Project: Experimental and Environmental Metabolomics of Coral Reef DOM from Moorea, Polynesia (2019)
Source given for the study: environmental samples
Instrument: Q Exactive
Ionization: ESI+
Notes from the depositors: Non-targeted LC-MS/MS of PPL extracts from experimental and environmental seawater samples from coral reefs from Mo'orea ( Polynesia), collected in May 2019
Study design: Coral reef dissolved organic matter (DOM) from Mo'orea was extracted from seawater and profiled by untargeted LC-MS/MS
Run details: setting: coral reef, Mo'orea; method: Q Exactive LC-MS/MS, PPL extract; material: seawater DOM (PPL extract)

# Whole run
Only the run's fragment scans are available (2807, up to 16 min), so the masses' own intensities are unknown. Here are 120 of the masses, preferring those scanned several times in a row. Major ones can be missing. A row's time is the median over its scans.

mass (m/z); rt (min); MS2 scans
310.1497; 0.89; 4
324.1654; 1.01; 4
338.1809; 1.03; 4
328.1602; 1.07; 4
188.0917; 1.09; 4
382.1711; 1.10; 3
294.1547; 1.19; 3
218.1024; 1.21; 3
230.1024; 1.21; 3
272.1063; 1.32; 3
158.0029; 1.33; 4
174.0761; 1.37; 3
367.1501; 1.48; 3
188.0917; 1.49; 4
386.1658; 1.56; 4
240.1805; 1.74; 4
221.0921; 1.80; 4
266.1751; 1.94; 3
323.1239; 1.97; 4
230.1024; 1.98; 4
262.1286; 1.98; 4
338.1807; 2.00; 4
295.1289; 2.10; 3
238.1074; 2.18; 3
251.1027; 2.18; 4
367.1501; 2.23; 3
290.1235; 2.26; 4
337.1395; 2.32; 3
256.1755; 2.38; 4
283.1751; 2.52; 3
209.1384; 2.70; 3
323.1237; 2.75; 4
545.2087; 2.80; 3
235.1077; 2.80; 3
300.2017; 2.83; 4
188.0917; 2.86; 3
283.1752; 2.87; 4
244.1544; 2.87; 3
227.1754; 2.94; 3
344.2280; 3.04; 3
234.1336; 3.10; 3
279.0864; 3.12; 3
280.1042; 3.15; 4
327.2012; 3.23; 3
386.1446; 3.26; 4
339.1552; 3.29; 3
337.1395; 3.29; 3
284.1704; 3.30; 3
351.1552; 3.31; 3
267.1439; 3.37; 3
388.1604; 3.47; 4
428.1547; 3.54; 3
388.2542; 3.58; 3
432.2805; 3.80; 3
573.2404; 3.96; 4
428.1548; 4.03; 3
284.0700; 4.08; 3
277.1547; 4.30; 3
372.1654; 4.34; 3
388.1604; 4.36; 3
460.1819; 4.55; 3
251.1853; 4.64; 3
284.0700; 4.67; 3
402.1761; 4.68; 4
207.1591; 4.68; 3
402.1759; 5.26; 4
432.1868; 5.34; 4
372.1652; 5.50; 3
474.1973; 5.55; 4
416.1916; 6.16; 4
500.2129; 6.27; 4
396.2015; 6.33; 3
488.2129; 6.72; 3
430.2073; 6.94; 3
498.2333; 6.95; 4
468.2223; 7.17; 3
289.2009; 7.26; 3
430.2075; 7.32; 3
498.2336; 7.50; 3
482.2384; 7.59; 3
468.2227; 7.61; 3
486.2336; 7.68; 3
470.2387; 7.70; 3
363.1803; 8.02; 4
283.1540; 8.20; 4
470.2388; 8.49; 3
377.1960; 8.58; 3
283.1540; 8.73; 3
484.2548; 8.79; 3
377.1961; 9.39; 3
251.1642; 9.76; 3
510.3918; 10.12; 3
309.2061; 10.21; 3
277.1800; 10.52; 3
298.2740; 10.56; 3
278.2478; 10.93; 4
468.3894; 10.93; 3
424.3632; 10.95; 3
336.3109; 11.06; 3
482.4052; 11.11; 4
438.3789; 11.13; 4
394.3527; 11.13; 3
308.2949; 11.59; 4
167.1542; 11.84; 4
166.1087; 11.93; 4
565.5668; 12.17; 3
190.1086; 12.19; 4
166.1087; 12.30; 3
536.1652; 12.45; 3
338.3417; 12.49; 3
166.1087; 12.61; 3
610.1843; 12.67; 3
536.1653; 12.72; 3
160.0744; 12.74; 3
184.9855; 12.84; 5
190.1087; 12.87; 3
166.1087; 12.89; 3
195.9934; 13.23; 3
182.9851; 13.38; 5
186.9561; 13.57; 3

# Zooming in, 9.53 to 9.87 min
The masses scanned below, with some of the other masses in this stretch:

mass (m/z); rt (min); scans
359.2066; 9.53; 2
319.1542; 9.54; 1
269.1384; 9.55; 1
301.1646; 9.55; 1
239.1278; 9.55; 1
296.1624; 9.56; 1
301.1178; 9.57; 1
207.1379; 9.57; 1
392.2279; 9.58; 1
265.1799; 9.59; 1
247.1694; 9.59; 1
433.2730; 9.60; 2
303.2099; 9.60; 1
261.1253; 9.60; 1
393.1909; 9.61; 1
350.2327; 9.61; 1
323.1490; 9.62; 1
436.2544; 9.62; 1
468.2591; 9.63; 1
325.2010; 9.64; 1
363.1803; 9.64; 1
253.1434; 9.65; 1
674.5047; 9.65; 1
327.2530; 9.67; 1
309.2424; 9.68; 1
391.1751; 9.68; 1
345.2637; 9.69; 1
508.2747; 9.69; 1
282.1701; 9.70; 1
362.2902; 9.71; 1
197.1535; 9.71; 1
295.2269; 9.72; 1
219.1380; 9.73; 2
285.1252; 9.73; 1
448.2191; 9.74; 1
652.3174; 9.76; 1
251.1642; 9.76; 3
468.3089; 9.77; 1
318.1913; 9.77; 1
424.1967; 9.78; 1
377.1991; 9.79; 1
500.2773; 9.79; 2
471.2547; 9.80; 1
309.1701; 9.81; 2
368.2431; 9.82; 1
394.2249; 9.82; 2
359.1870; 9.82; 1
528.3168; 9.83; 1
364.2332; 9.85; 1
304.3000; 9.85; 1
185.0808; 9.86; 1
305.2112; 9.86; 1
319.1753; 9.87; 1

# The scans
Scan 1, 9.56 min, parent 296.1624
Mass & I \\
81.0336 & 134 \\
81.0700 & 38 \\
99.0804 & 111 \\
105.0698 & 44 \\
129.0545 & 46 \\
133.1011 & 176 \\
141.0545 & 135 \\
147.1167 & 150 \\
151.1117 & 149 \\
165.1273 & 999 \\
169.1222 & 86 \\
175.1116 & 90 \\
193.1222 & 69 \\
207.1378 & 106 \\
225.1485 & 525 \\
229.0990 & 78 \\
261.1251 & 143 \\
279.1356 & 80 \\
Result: C17H23NNaO2+; most likely C17H23NO2 as [M+Na]+. No structure assigned. This ion alone may not settle the call. (p = 0.81).
Annotated peaks: 81.0336 C5H5O+ | 99.0804 C6H11O+ | 105.0698 C8H9+ | 133.1011 C10H13+ | 141.0545 C8H8NNa+• | 147.1167 C11H15+ | 151.1117 C10H15O+ | 165.1273 C11H17O+ | 169.1222 C10H17O2+ | 175.1116 C12H15O+ | 193.1222 C12H17O2+ | 207.1378 C13H19O2+ | 225.1485 C14H20NNa+• | 279.1356 C17H20NaO2+

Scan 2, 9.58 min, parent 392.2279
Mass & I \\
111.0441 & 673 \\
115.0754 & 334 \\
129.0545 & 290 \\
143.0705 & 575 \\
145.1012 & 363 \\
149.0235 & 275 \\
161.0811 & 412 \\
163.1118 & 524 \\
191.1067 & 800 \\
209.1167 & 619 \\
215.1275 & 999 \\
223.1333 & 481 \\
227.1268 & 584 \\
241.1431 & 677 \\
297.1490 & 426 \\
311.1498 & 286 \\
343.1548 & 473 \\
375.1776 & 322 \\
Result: Tentative composition C18H34NO8+. (p = 0.67).
Annotated peaks: 111.0441 C6H7O2+ | 115.0754 C6H11O2+ | 129.0545 C6H9O3+ | 143.0705 C7H11O3+ | 145.1012 C11H13+ | 149.0235 C8H5O3+ | 161.0811 C7H13O4+ | 163.1118 C11H15O+ | 191.1067 C12H15O2+ | 209.1167 C12H17O3+ | 215.1275 C11H19O4+ | 241.1431 C13H21O4+ | 311.1498 C16H23O6+

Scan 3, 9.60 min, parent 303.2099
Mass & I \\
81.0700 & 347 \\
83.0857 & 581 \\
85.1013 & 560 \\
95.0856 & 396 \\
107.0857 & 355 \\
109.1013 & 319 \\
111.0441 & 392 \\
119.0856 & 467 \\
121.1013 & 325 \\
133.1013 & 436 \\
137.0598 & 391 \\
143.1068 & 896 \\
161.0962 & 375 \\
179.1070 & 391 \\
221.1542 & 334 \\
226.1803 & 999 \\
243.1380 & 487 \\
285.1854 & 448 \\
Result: Small ions: 143.1068 C8H15O2+, 133.1013 C10H13+, 121.1013 C9H13+, 119.0856 C9H11+, 109.1013 C8H13+, 107.0857 C8H11+, 95.0856 C7H11+, 85.1013 C6H13+, 83.0857 C6H11+, 81.0700 C6H9+. No formula scored well. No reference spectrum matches.

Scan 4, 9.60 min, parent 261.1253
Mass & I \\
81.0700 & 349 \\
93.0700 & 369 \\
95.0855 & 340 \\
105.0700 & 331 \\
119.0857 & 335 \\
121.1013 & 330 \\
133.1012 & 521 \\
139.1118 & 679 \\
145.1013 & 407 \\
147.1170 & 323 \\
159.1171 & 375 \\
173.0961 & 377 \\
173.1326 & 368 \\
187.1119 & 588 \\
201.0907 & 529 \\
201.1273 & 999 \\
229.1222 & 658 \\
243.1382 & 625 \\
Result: Tentative composition C17H18NaO+. This ion alone may not settle the call. (p = 0.72).
Annotated peaks: 81.0700 C6H9+ | 93.0700 C7H9+ | 95.0855 C7H11+ | 105.0700 C8H9+ | 119.0857 C9H11+ | 121.1013 C9H13+ | 133.1012 C10H13+ | 139.1118 C9H15O+ | 145.1013 C11H13+ | 147.1170 C11H15+ | 159.1171 C12H15+ | 173.0961 C12H13O+ | 173.1326 C13H17+ | 187.1119 C13H15O+ | 201.1273 C14H17O+

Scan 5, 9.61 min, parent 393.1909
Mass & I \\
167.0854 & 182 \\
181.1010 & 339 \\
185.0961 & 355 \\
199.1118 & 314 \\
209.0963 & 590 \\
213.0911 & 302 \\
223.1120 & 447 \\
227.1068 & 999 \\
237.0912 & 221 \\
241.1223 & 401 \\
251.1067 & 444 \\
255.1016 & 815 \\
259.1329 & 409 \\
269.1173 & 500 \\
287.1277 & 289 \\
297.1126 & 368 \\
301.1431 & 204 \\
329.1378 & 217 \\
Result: C21H29O7+; most likely C21H28O7 as [M+H]+. No structure assigned. (p = 0.86).
Annotated peaks: 167.0854 C13H11+ | 181.1010 C14H13+ | 185.0961 C13H13O+ | 199.1118 C14H15O+ | 209.0963 C15H13O+ | 213.0911 C14H13O2+ | 227.1068 C15H15O2+ | 241.1223 C16H17O2+ | 259.1329 C16H19O3+ | 287.1277 C17H19O4+ | 297.1126 C18H17O4+ | 301.1431 C18H21O4+ | 329.1378 C19H21O5+

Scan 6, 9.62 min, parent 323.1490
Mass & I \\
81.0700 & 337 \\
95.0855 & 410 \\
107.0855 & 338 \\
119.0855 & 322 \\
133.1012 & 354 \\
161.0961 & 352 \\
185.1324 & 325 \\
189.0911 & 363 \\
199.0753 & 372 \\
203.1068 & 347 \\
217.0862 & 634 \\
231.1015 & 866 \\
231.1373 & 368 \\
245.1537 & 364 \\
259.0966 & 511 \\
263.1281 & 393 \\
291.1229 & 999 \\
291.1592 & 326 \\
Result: C17H23O6+; most likely C17H22O6 as [M+H]+. No structure assigned. (p = 0.71).
Annotated peaks: 81.0700 C6H9+ | 95.0855 C7H11+ | 107.0855 C8H11+ | 119.0855 C9H11+ | 133.1012 C10H13+ | 161.0961 C11H13O+ | 185.1324 C14H17+ | 189.0911 C12H13O2+ | 203.1068 C13H15O2+ | 217.0862 C13H13O3+ | 231.1015 C14H15O3+ | 231.1373 C15H19O2+ | 245.1537 C16H21O2+ | 259.0966 C15H15O4+ | 263.1281 C15H19O4+ | 291.1229 C16H19O5+

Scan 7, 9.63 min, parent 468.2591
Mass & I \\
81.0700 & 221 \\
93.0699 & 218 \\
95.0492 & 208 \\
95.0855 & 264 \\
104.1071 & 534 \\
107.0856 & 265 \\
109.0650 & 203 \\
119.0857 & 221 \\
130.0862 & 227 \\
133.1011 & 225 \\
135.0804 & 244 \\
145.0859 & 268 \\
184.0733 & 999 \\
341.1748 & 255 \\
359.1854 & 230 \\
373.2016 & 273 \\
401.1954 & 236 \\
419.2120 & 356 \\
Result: Small ions: 145.0859 C7H13O3+, 135.0804 C9H11O+, 133.1011 C10H13+, 130.0862 C6H12NO2+, 119.0857 C9H11+, 109.0650 C7H9O+, 107.0856 C8H11+, 104.1071 C5H14NO+, 95.0855 C7H11+, 95.0492 C6H7O+, 93.0699 C7H9+, 81.0700 C6H9+. Often a marker: 104.1071 (choline); isomers are possible. No formula scored well. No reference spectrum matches.

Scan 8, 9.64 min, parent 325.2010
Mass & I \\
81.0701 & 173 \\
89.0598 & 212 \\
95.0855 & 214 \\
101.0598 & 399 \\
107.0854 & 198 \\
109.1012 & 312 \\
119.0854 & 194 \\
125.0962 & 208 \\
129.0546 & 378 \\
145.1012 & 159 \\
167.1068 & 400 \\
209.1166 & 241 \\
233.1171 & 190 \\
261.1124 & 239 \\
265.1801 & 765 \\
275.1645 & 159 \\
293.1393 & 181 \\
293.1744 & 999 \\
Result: C18H29O5+; most likely C18H28O5 as [M+H]+. No structure assigned. (p = 0.73).
Annotated peaks: 81.0701 C6H9+ | 95.0855 C7H11+ | 101.0598 C5H9O2+ | 107.0854 C8H11+ | 109.1012 C8H13+ | 119.0854 C9H11+ | 125.0962 C8H13O+ | 129.0546 C6H9O3+ | 145.1012 C11H13+ | 167.1068 C10H15O2+ | 209.1166 C12H17O3+ | 265.1801 C16H25O3+ | 275.1645 C17H23O3+ | 293.1744 C17H25O4+

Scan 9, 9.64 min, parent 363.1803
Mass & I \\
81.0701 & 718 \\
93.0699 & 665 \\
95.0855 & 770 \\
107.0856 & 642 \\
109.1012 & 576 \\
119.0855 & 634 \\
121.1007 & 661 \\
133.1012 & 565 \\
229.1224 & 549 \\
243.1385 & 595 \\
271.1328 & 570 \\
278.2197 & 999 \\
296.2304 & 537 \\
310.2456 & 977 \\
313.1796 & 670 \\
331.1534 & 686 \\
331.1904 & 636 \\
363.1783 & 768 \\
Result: Tentative composition C20H27O6+. (p = 0.68).
Annotated peaks: 81.0701 C6H9+ | 93.0699 C7H9+ | 95.0855 C7H11+ | 107.0856 C8H11+ | 109.1012 C8H13+ | 119.0855 C9H11+ | 121.1007 C9H13+ | 133.1012 C10H13+ | 229.1224 C15H17O2+ | 243.1385 C16H19O2+ | 271.1328 C17H19O3+ | 331.1534 C19H23O5+ | 363.1783 C20H27O6+ (precursor)

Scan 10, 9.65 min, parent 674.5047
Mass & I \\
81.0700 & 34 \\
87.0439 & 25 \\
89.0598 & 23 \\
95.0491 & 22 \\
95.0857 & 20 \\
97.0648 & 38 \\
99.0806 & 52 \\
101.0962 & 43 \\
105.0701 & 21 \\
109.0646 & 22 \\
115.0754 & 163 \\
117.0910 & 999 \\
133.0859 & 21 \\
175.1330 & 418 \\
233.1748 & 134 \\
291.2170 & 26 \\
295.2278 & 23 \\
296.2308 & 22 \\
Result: Tentatively PPG (11), CC(O)COC(C)COC(C)COC(C)COC(C)COC(C)COC(C)COC(C)COC(C)COC(C)COC(C)CO (C33H68O12, [M+NH4]+). (p = 0.69). Likely class: Organooxygen compounds.
Annotated peaks: 99.0806 C6H11O+ | 101.0962 C6H13O+ | 115.0754 C6H11O2+ | 117.0910 C6H13O2+ | 175.1330 C9H19O3+ | 233.1748 C12H25O4+
Structure candidates for C33H68O12 [M+NH4]+, most likely first: PPG (11), CC(O)COC(C)COC(C)COC(C)COC(C)COC(C)COC(C)COC(C)COC(C)COC(C)COC(C)CO: 0.69 | other: 0.31

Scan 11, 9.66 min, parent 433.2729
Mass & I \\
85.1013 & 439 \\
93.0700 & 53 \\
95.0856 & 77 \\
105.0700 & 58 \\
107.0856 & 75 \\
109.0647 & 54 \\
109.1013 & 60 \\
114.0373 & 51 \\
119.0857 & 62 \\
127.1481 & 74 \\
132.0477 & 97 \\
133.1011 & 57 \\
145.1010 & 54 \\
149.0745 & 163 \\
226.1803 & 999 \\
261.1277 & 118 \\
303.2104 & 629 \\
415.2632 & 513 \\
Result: C21H41N2O5S+; most likely C21H40N2O5S as [M+H]+. No structure assigned. (p = 0.98).
Annotated peaks: 85.1013 C6H13+ | 93.0700 C7H9+ | 95.0856 C7H11+ | 105.0700 C8H9+ | 107.0856 C8H11+ | 109.0647 C7H9O+ | 109.1013 C8H13+ | 114.0373 C5H8NS+ | 119.0857 C9H11+ | 127.1481 C9H19+ | 132.0477 C5H10NOS+ | 133.1011 C10H13+ | 145.1010 C11H13+ | 149.0745 C5H13N2OS+ | 226.1803 C13H24NO2+ | 261.1277 C11H21N2O3S+ | 303.2104 C15H31N2O2S+ | 415.2632 C21H39N2O4S+

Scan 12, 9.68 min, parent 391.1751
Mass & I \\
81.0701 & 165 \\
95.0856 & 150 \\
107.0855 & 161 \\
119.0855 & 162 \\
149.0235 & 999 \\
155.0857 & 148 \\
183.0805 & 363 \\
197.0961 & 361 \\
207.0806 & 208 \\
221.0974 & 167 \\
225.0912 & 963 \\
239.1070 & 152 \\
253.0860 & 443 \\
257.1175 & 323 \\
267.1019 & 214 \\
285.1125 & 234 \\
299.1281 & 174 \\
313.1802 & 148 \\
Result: Tentative composition C21H27O7+. (p = 0.79).
Annotated peaks: 81.0701 C6H9+ | 95.0856 C7H11+ | 107.0855 C8H11+ | 119.0855 C9H11+ | 149.0235 C8H5O3+ | 155.0857 C12H11+ | 183.0805 C13H11O+ | 197.0961 C14H13O+ | 207.0806 C15H11O+ | 225.0912 C15H13O2+ | 239.1070 C16H15O2+ | 257.1175 C16H17O3+ | 285.1125 C17H17O4+ | 299.1281 C18H19O4+ | 313.1802 C20H25O3+

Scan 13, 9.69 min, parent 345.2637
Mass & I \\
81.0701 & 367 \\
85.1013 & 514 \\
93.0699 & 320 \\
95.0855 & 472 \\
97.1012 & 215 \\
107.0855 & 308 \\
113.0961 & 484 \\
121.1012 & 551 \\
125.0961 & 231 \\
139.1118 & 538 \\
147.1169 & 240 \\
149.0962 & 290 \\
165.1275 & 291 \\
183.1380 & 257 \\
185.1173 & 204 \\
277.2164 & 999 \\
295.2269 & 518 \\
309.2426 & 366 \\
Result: A weak lead: FA 18:1;O3 methyl ester, C19H36O5, [M+H]+. (p = 0.54).
Annotated peaks: 81.0701 C6H9+ | 85.1013 C6H13+ | 93.0699 C7H9+ | 95.0855 C7H11+ | 97.1012 C7H13+ | 107.0855 C8H11+ | 113.0961 C7H13O+ | 121.1012 C9H13+ | 125.0961 C8H13O+ | 139.1118 C9H15O+ | 147.1169 C11H15+ | 149.0962 C10H13O+ | 165.1275 C11H17O+ | 183.1380 C11H19O2+ | 185.1173 C10H17O3+ | 277.2164 C18H29O2+ | 295.2269 C18H31O3+ | 309.2426 C19H33O3+

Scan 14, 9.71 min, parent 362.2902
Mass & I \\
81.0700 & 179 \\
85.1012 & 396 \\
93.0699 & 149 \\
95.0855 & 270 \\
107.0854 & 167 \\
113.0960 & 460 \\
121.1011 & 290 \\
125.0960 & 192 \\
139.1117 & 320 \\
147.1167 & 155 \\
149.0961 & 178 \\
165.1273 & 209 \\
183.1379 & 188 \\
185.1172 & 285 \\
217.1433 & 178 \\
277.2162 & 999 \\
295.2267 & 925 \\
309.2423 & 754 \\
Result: Comes out with scan 13, and together they fit one molecule, C19H36O5, as [M+H]+ there and [M+NH4]+ here. A weak lead: FA 18:1;O3 methyl ester, C19H36O5, [M+NH4]+. (p = 0.56).
Annotated peaks: 81.0700 C6H9+ | 85.1012 C6H13+ | 93.0699 C7H9+ | 95.0855 C7H11+ | 107.0854 C8H11+ | 113.0960 C7H13O+ | 121.1011 C9H13+ | 125.0960 C8H13O+ | 139.1117 C9H15O+ | 147.1167 C11H15+ | 149.0961 C10H13O+ | 165.1273 C11H17O+ | 183.1379 C11H19O2+ | 185.1172 C10H17O3+ | 217.1433 C11H21O4+ | 277.2162 C18H29O2+ | 295.2267 C18H31O3+ | 309.2423 C19H33O3+

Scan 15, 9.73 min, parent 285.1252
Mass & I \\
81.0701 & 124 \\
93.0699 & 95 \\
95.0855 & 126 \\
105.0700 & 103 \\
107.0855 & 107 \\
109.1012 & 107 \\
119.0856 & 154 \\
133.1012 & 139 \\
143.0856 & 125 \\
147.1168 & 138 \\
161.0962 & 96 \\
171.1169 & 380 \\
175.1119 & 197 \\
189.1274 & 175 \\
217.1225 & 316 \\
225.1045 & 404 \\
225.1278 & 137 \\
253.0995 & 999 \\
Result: Tentative composition C15H22ClO3+. (p = 0.64).
Annotated peaks: 81.0701 C6H9+ | 93.0699 C7H9+ | 95.0855 C7H11+ | 105.0700 C8H9+ | 107.0855 C8H11+ | 109.1012 C8H13+ | 119.0856 C9H11+ | 133.1012 C10H13+ | 143.0856 C11H11+ | 147.1168 C11H15+ | 161.0962 C11H13O+ | 171.1169 C13H15+ | 175.1119 C12H15O+ | 189.1274 C13H17O+ | 217.1225 C14H17O2+ | 225.1045 C13H18ClO+ | 253.0995 C14H18ClO2+

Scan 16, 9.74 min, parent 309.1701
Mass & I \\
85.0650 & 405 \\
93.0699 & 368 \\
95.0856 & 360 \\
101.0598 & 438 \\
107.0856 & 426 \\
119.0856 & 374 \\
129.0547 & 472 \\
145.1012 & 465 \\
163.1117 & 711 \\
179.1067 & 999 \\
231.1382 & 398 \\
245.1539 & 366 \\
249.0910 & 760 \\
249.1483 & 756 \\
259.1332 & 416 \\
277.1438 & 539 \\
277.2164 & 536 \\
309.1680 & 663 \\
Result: Tentative composition C17H25O5+. (p = 0.57).
Annotated peaks: 85.0650 C5H9O+ | 93.0699 C7H9+ | 95.0856 C7H11+ | 101.0598 C5H9O2+ | 107.0856 C8H11+ | 119.0856 C9H11+ | 129.0547 C6H9O3+ | 145.1012 C11H13+ | 163.1117 C11H15O+ | 179.1067 C11H15O2+ | 231.1382 C15H19O2+ | 245.1539 C16H21O2+ | 249.1483 C15H21O3+ | 259.1332 C16H19O3+ | 277.1438 C16H21O4+ | 309.1680 C17H25O5+ (precursor)

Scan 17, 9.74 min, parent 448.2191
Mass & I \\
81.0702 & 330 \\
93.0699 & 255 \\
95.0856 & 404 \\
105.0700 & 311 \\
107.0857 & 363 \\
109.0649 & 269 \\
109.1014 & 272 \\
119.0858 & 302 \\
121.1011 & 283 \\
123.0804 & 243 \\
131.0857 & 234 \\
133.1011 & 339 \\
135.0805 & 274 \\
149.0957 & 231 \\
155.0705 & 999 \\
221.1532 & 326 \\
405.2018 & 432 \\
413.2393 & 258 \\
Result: C20H34NO10+; most likely C20H30O10 as [M+NH4]+. No structure assigned. This scan alone may not settle the call. (p = 0.86).
Annotated peaks: 81.0702 C6H9+ | 93.0699 C7H9+ | 95.0856 C7H11+ | 105.0700 C8H9+ | 107.0857 C8H11+ | 109.0649 C7H9O+ | 109.1014 C8H13+ | 119.0858 C9H11+ | 121.1011 C9H13+ | 123.0804 C8H11O+ | 131.0857 C10H11+ | 133.1011 C10H13+ | 135.0805 C9H11O+ | 149.0957 C10H13O+ | 155.0705 C8H11O3+ | 221.1532 C14H21O2+
Structure candidates for C20H30O10 [M+NH4]+, most likely first: CC1CC(=O)OC(C)CC(=O)OC(C)CC(=O)OC(C)CC(=O)OC(C)CC(=O)O1: 0.36 | other: 0.64

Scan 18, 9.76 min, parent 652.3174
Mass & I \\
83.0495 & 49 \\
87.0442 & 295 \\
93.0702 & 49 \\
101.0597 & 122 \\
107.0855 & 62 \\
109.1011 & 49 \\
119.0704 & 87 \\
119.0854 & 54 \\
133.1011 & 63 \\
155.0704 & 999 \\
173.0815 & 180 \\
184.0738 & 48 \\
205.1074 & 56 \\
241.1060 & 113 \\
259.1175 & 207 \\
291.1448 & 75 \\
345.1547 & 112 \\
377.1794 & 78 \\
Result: C29H50NO15+; most likely C29H46O15 as [M+NH4]+. No structure assigned. (p = 0.88). Likely class: Carboxylic acids and derivatives.
Annotated peaks: 83.0495 C5H7O+ | 87.0442 C4H7O2+ | 93.0702 C7H9+ | 101.0597 C5H9O2+ | 107.0855 C8H11+ | 109.1011 C8H13+ | 119.0704 C5H11O3+ | 119.0854 C9H11+ | 133.1011 C10H13+ | 155.0704 C8H11O3+ | 173.0815 C8H13O4+ | 205.1074 C9H17O5+ | 259.1175 C12H19O6+ | 291.1448 C13H23O7+ | 345.1547 C16H25O8+
Structure candidates for C29H46O15 [M+NH4]+, most likely first: COC(=O)CC(C)OC(=O)CC(C)OC(=O)CC(C)OC(=O)CC(C)OC(=O)CC(C)OC(=O)CC(C)OC(=O)CC(C)O (in silico): 0.15 | other: 0.85

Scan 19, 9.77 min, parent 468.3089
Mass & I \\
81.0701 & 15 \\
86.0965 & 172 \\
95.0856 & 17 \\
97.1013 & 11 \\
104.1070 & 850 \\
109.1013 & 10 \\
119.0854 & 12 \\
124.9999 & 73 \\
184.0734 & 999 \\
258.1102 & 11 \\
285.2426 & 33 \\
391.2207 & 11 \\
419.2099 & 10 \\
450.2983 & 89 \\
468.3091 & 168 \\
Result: lysophosphatidylcholine; LPC 14:0; C22H46NO7P; [M+H]+.
Annotated peaks: 86.0965 C5H12N+ | 104.1070 C5H14NO+ | 124.9999 C2H6O4P+ | 184.0734 C5H15NO4P+ | 450.2983 C22H45NO6P+ | 468.3091 C22H47NO7P+ (precursor)

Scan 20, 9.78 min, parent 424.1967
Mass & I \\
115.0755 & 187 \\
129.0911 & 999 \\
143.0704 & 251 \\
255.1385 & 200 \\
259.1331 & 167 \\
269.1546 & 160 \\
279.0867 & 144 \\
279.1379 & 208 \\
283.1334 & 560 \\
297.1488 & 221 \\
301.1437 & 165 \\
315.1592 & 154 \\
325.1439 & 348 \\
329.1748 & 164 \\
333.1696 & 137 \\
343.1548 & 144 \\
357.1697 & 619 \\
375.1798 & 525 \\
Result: Tentative composition C21H30NO8+. (p = 0.59).
Annotated peaks: 115.0755 C6H11O2+ | 129.0911 C7H13O2+ | 143.0704 C7H11O3+ | 255.1385 C17H19O2+ | 259.1331 C16H19O3+ | 269.1546 C18H21O2+ | 279.0867 C14H15O6+ | 279.1379 C19H19O2+ | 283.1334 C18H19O3+ | 297.1488 C19H21O3+ | 301.1437 C18H21O4+ | 315.1592 C19H23O4+ | 325.1439 C20H21O4+ | 329.1748 C20H25O4+ | 333.1696 C19H25O5+ | 343.1548 C20H23O5+

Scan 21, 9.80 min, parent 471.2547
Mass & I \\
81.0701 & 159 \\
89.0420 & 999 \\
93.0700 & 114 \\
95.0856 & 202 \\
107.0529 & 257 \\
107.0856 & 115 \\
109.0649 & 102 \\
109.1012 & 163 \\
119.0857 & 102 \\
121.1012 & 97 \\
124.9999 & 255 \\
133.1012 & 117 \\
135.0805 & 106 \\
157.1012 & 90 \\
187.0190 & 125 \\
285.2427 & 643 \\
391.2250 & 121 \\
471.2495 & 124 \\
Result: Small ions: 157.1012 C12H13+, 135.0805 C9H11O+, 133.1012 C10H13+, 121.1012 C9H13+, 119.0857 C9H11+, 109.1012 C8H13+, 109.0649 C7H9O+, 107.0856 C8H11+, 95.0856 C7H11+, 93.0700 C7H9+, 81.0701 C6H9+. No formula scored well. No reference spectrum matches.

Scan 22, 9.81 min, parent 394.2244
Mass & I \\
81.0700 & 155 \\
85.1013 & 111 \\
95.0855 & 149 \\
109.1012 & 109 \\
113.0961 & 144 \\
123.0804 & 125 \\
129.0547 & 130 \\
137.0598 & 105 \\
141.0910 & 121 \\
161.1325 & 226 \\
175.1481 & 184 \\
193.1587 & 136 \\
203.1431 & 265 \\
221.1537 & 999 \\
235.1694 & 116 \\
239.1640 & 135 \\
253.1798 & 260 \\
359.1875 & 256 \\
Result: Mass differences fit H2O + NH3 to 359.1875. Small ions: 161.1325 C12H17+, 141.0910 C8H13O2+, 137.0598 C8H9O2+, 129.0547 C6H9O3+, 123.0804 C8H11O+, 113.0961 C7H13O+, 109.1012 C8H13+, 95.0855 C7H11+, 85.1013 C6H13+, 81.0700 C6H9+. No formula scored well. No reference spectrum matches.

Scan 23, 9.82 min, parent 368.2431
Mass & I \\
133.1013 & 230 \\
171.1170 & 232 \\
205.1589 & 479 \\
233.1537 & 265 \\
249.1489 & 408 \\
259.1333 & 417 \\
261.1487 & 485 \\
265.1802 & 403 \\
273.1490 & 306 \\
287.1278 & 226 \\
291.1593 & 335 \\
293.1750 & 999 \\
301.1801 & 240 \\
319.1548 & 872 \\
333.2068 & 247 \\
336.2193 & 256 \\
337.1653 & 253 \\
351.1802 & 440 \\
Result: Tentative composition C20H34NO5+. (p = 0.89).
Annotated peaks: 133.1013 C10H13+ | 171.1170 C13H15+ | 205.1589 C14H21O+ | 233.1537 C15H21O2+ | 249.1489 C15H21O3+ | 265.1802 C16H25O3+ | 273.1490 C17H21O3+ | 291.1593 C17H23O4+ | 293.1750 C17H25O4+ | 301.1801 C19H25O3+ | 333.2068 C20H29O4+

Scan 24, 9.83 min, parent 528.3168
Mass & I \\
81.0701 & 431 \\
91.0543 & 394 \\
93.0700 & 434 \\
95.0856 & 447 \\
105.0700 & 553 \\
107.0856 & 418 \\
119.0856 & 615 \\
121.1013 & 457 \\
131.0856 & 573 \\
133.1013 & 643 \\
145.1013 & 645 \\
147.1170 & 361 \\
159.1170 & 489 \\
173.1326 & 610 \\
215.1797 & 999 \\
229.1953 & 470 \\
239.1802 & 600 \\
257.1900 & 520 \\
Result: Tentative composition C27H46NO9+. (p = 0.60).
Annotated peaks: 81.0701 C6H9+ | 91.0543 C7H7+ | 93.0700 C7H9+ | 95.0856 C7H11+ | 105.0700 C8H9+ | 107.0856 C8H11+ | 119.0856 C9H11+ | 121.1013 C9H13+ | 131.0856 C10H11+ | 133.1013 C10H13+ | 145.1013 C11H13+ | 147.1170 C11H15+ | 159.1170 C12H15+ | 173.1326 C13H17+ | 215.1797 C16H23+ | 229.1953 C17H25+ | 239.1802 C18H23+ | 257.1900 C18H25O+

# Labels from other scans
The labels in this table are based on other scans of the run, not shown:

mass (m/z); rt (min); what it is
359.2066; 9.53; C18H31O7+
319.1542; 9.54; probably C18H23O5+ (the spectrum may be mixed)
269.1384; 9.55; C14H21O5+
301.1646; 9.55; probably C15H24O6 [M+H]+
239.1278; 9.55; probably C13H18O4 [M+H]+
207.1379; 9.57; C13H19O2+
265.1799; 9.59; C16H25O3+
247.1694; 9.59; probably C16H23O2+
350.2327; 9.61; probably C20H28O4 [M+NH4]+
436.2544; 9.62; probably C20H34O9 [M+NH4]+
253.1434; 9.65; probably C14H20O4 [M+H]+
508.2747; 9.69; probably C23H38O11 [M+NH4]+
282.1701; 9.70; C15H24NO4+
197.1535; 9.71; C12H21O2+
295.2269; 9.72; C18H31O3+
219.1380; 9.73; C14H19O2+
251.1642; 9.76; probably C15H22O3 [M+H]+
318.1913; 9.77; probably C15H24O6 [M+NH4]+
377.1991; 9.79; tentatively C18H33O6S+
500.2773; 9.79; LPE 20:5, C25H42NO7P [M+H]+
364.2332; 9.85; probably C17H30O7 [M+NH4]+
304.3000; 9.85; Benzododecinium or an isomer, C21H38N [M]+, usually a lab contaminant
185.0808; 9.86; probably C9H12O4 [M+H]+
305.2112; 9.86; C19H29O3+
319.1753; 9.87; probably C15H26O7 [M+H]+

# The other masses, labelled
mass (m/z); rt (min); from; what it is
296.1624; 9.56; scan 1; probably C17H23NO2 [M+Na]+
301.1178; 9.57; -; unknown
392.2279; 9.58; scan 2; tentatively C18H34NO8+
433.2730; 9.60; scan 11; probably C21H40N2O5S [M+H]+
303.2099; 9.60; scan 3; unknown
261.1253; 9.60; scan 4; tentatively C17H18NaO+
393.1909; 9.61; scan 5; probably C21H28O7 [M+H]+
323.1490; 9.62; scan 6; probably C17H22O6 [M+H]+
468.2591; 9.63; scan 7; unknown
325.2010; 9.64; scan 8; probably C18H28O5 [M+H]+
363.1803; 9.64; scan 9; tentatively C20H27O6+
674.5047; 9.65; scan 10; tentatively PPG (11), C33H68O12 [M+NH4]+, usually a lab contaminant
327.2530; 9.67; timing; probably [M+H-H2O]+ of the molecule that gives 345.2637 (tentatively FA 18:1;O3 methyl ester)
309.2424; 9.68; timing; probably [M+H-2H2O]+ of the molecule that gives 345.2637 (tentatively FA 18:1;O3 methyl ester)
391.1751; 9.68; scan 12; tentatively C21H27O7+
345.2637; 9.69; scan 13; tentatively FA 18:1;O3 methyl ester, C19H36O5 [M+H]+
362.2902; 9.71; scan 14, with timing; probably [M+NH4]+ of the molecule that gives 345.2637 (tentatively FA 18:1;O3 methyl ester)
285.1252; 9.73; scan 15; tentatively C15H22ClO3+
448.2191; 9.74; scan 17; probably C20H30O10 [M+NH4]+
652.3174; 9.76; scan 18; probably C29H46O15 [M+NH4]+
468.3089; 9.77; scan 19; LPC 14:0, C22H46NO7P [M+H]+
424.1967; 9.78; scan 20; tentatively C21H30NO8+
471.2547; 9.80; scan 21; unknown
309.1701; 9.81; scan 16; tentatively C17H25O5+
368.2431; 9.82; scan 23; tentatively C20H34NO5+
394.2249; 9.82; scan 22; unknown
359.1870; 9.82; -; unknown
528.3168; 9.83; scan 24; tentatively C27H46NO9+

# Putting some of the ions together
- At 9.69 min, 4 masses probably come from one molecule, tentatively FA 18:1;O3 methyl ester (C19H36O5): 345.2637 [M+H]+, 362.2902 [M+NH4]+, 327.2530 [M+H-H2O]+ and 309.2424 [M+H-2H2O]+.